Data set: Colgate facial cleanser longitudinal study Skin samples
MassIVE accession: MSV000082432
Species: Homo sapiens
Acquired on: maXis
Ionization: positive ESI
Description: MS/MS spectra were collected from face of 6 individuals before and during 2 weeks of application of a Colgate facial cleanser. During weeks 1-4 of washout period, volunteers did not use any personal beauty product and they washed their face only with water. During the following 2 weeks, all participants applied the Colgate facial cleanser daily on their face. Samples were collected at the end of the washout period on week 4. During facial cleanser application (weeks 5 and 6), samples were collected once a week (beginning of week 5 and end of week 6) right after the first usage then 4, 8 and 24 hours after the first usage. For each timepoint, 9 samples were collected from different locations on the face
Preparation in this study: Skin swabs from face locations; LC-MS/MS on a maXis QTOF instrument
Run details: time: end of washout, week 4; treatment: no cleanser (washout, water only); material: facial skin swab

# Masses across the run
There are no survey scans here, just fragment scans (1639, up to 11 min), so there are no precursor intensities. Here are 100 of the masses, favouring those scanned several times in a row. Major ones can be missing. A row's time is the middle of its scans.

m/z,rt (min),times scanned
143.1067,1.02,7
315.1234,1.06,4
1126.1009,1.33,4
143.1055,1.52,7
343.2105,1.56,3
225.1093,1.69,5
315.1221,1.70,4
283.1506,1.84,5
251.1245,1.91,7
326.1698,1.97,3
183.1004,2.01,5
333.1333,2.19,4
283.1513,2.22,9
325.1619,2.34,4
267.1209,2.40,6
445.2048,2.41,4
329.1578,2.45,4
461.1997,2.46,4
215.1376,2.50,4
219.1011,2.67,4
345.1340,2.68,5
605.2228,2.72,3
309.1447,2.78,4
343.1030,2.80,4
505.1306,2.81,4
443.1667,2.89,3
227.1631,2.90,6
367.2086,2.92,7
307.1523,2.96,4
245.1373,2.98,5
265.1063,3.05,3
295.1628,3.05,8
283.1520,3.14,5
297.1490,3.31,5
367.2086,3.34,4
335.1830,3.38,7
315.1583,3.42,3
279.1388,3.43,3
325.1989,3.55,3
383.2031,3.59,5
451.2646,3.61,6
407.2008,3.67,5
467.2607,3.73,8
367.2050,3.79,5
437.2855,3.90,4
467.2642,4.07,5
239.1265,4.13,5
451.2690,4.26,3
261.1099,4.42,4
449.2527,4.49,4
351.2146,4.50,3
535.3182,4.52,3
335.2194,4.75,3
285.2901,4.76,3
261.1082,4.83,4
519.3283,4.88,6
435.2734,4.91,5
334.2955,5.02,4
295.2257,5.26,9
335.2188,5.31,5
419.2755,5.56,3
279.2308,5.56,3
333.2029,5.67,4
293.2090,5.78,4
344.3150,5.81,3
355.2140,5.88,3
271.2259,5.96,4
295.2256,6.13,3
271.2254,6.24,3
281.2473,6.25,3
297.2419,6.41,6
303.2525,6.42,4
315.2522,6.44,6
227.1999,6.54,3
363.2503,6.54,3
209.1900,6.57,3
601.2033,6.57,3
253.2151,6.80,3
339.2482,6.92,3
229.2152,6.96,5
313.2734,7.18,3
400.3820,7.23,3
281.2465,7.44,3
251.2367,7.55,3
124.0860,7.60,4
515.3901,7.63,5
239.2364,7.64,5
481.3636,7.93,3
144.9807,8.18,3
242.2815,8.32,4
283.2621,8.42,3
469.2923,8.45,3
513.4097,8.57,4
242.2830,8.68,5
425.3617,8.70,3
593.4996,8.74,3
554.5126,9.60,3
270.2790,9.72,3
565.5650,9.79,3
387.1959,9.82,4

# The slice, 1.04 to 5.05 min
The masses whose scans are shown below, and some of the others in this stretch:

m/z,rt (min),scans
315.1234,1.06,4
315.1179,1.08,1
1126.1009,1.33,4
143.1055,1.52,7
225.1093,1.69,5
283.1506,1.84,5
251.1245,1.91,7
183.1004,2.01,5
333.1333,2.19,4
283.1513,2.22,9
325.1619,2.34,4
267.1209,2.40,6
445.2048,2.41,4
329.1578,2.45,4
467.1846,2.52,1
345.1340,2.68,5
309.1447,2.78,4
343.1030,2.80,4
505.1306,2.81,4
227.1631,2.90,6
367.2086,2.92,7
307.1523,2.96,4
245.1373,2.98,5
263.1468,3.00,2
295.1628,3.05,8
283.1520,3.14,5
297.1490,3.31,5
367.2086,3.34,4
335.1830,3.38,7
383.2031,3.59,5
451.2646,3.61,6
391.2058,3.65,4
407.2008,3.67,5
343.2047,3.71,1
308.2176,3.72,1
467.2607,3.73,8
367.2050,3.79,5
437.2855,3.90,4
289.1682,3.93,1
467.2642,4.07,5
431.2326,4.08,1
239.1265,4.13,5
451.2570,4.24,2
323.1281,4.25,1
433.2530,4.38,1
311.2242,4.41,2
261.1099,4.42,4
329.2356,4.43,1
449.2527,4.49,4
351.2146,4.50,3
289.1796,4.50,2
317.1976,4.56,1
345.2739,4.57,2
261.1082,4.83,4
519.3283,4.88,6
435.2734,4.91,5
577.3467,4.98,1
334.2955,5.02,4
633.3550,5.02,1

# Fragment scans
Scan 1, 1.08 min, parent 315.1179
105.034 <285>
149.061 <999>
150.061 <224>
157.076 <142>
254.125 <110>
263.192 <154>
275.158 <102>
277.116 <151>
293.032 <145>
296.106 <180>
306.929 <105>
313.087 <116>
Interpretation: Ion formula probably C16H20NaO5+. This scan alone may not settle the call.

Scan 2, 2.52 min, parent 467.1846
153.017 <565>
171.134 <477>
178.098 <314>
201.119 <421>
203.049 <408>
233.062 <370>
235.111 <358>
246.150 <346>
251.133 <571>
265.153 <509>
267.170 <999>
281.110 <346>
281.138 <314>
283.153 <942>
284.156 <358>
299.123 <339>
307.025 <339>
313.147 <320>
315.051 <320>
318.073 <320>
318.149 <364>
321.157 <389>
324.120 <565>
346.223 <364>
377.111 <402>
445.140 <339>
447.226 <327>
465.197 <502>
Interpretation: Ion formula probably C21H32NaO10+. Another ion of the same compound would help confirm this.

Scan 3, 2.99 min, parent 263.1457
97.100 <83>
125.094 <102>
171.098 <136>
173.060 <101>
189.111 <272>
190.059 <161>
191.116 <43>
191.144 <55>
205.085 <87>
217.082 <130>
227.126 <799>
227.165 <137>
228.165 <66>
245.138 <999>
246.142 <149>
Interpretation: Ion formula probably C8H19N6O4+. The call may need more than this one scan.

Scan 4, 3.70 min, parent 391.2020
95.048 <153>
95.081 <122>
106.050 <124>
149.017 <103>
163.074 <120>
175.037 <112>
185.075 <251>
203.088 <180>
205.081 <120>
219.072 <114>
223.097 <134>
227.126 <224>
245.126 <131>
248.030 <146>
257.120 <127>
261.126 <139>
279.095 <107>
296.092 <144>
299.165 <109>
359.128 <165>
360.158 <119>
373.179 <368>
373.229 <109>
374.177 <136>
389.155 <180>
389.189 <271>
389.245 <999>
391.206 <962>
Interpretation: Neutral losses: NH3 to 374.177, CH5N to 360.158. Low-mass fragments fit 106.050 C3H8NO3+. No confident formula. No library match.

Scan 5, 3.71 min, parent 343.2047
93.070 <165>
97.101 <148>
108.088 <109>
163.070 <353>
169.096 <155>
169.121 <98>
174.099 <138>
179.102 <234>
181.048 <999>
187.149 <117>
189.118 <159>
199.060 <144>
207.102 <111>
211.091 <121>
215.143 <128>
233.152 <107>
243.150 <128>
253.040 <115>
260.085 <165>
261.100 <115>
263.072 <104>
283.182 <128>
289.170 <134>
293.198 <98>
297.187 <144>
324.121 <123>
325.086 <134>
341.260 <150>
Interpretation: Neutral losses: C2H4O2 to 283.182. Low-mass fragments fit 97.101 C7H13+, 93.070 C7H9+. No confident formula. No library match.

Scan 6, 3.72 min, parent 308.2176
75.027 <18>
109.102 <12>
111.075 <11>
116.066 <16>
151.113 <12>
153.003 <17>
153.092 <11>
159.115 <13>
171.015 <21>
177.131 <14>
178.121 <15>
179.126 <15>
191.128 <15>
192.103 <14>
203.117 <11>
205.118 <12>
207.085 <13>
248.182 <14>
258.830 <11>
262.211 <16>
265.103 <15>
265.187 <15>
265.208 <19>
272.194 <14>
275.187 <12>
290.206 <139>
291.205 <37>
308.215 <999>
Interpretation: Neutral losses: H2O to 290.206, CH2O2 to 262.211. Low-mass fragments fit 109.102 C8H13+. No confident formula. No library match.

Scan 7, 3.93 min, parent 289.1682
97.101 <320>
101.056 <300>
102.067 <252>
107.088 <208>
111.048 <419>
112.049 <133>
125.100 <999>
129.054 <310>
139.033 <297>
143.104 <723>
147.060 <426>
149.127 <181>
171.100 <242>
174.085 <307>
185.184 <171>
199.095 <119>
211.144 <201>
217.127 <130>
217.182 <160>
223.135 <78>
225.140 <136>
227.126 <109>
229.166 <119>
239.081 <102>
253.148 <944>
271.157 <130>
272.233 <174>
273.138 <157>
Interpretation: Neutral losses: H2O to 271.157, 2 H2O to 253.148. Low-mass fragments fit 149.127 C6H17N2O2+, 97.101 C7H13+. No confident formula. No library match.

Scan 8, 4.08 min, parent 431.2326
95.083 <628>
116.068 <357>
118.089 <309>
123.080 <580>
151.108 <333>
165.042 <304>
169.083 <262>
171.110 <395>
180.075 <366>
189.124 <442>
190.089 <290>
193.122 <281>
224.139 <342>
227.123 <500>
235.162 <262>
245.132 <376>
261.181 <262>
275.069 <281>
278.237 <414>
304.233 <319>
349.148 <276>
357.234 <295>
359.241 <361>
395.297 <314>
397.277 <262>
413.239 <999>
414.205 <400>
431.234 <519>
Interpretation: Neutral losses: NH3 to 414.205, C2H2O3 to 357.234. No confident formula. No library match.

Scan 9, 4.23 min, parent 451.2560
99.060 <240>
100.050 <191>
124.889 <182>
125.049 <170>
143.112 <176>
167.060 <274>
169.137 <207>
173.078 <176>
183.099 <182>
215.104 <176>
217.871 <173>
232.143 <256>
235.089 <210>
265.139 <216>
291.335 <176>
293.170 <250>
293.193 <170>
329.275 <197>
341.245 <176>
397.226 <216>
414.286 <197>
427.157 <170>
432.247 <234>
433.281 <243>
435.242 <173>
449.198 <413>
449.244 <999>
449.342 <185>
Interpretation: Neutral losses: 3 H2O to 397.226. No confident formula. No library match.

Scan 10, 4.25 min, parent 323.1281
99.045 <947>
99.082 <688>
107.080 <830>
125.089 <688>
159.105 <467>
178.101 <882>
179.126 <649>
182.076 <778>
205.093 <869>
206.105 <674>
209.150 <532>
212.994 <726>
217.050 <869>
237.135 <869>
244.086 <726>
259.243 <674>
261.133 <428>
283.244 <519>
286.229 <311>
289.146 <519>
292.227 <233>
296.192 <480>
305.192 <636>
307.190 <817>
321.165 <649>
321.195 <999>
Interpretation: Low-mass fragments fit 99.082 C6H11O+, 99.045 C5H7O2+. No confident formula. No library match.

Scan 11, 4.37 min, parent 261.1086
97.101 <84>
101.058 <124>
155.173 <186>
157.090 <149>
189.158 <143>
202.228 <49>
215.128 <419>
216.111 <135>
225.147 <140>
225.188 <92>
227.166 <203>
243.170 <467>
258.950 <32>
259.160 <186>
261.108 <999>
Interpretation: Ion formula probably C13H18NaO4+. This scan alone may not settle the call. Much of the strong signal is not assigned to this ion.

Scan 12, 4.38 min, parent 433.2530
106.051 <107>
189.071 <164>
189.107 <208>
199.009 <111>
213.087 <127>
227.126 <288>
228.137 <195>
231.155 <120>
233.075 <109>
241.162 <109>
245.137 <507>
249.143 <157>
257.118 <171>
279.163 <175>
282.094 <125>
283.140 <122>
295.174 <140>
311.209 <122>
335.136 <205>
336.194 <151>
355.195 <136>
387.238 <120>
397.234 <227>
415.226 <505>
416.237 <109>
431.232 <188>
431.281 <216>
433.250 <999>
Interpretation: Neutral losses: 2 H2O to 397.234. No confident formula. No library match.

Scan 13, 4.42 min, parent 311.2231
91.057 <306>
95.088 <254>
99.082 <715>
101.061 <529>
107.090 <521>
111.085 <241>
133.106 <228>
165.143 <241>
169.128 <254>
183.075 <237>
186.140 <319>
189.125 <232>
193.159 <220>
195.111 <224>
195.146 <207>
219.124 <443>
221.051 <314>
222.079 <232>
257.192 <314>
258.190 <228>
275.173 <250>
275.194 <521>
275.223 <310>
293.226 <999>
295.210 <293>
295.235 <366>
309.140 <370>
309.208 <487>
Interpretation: Ion formula probably C18H31O4+. This scan alone may not settle the call. Much of the strong signal is not assigned to this ion.

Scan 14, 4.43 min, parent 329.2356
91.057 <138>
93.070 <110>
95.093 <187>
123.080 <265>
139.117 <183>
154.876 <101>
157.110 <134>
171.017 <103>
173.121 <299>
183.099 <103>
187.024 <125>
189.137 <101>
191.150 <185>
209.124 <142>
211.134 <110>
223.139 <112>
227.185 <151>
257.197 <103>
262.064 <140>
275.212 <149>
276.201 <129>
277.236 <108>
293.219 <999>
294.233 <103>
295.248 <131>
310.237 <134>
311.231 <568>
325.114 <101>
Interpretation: Neutral losses: H2S to 295.248. Low-mass fragments fit 93.070 C7H9+. No confident formula. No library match.

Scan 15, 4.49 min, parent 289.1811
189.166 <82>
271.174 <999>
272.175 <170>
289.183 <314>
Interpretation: Ion formula probably C15H29O3S+. This scan alone may not settle the call. Estimated probability 0.67.
Possible structures for C15H28O3S [M+H]+ (probability):
CCCCCCCC1(O)CC2CCCC(C1)S2(=O)=O (13%)
CCCCCCCCC1(O)CC2CCC(C1)S2(=O)=O (10%)
CC(C)CSCC(O)C1CCOC2(CCOCC2)C1 (3%)
other (74%)
Peak assignments:
289.183: C15H29O3S+ precursor
271.174: C15H27O2S+ (loss of H2O)
189.166: C11H25S+

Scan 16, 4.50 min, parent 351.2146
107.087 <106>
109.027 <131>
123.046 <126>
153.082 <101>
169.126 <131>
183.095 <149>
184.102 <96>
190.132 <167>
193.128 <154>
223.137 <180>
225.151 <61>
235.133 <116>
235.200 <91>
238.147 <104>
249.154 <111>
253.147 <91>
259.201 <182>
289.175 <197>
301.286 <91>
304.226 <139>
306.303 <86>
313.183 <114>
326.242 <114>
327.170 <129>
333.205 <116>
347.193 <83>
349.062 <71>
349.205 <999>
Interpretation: Neutral losses: H2O to 333.205. Low-mass fragments fit 107.087 C8H11+. No confident formula. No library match.

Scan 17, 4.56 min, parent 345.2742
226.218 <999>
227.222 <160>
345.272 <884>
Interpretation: [M+H]+ of C18H36N2O4; a weak lead is CCCCCCCCCCCC(=O)NCCN(CCO)CC(=O)O or something close to it. This scan alone may not settle the call. Estimated probability 0.62.
Peak assignments:
345.272: C18H37N2O4+ precursor
226.218: C14H28NO+

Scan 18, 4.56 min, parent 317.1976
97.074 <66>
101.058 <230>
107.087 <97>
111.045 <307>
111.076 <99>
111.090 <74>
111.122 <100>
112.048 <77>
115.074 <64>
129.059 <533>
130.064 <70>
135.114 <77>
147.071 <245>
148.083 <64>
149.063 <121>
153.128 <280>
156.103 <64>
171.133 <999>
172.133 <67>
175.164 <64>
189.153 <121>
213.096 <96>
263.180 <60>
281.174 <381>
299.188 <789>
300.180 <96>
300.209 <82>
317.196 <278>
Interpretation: Ion formula probably C16H29O6+. This scan alone may not settle the call. Much of the strong signal is not assigned to this ion.

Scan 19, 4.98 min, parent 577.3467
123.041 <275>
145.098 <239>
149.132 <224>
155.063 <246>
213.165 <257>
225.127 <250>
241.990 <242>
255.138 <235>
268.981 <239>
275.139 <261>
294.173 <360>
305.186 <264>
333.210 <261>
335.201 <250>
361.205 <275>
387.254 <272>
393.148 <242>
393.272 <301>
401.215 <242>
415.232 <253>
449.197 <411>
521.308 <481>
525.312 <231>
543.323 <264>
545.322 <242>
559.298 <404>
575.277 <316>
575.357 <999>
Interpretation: Neutral losses: CH4O to 545.322. Low-mass fragments fit 149.132 C11H17+. No confident formula. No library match.

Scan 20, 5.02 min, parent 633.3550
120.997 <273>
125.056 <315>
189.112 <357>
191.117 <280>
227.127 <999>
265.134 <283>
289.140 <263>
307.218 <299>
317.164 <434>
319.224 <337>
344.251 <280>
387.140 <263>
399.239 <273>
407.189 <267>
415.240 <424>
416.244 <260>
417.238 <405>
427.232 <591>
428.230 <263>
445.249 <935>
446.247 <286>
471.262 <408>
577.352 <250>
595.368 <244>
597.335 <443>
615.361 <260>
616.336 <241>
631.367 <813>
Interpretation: Neutral losses: 2 H2O to 597.335. No confident formula. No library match.

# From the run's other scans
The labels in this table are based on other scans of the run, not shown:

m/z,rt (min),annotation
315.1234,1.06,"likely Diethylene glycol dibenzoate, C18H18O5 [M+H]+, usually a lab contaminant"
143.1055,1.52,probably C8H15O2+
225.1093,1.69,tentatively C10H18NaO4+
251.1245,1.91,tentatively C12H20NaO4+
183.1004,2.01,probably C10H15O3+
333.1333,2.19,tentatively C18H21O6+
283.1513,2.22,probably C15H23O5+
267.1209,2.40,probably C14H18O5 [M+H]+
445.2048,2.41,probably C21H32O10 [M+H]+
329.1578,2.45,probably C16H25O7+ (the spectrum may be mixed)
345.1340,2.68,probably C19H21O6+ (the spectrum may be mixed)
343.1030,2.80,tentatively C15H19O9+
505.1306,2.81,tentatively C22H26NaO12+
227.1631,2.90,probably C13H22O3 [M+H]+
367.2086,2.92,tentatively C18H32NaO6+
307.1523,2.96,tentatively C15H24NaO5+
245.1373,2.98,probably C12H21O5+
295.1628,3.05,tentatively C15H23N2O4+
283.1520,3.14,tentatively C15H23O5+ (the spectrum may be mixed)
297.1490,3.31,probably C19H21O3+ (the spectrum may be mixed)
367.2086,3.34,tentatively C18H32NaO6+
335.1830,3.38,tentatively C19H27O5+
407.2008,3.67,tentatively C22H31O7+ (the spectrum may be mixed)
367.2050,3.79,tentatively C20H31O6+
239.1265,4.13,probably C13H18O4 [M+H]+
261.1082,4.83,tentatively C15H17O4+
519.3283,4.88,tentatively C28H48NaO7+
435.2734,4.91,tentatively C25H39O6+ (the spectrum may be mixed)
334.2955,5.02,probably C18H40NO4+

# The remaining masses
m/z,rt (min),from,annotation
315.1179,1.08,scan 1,tentatively C16H20NaO5+
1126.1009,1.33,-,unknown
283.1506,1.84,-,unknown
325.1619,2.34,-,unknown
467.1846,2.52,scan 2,tentatively C21H32NaO10+
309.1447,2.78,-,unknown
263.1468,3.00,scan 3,tentatively C8H19N6O4+
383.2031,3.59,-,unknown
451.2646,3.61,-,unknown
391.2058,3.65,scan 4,unknown
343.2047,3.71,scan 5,unknown
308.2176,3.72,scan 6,unknown
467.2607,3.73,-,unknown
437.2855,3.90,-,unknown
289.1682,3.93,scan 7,unknown
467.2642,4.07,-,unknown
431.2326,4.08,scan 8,unknown
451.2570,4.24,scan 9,unknown
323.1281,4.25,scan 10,unknown
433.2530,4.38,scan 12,unknown
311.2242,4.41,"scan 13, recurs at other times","tentatively C18H31O4+ (the spectrum may be mixed) (perhaps background, or a peak's tail)"
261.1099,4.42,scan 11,tentatively C13H18NaO4+ (the spectrum may be mixed)
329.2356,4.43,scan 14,unknown
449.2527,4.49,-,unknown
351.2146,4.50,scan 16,unknown
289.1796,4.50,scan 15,tentatively C15H29O3S+
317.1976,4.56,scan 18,tentatively C16H29O6+ (the spectrum may be mixed)
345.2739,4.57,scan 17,"tentatively CCCCCCCCCCCC(=O)NCCN(CCO)CC(=O)O or an isomer, C18H36N2O4 [M+H]+, usually a lab contaminant"
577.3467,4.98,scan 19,unknown
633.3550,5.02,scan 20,unknown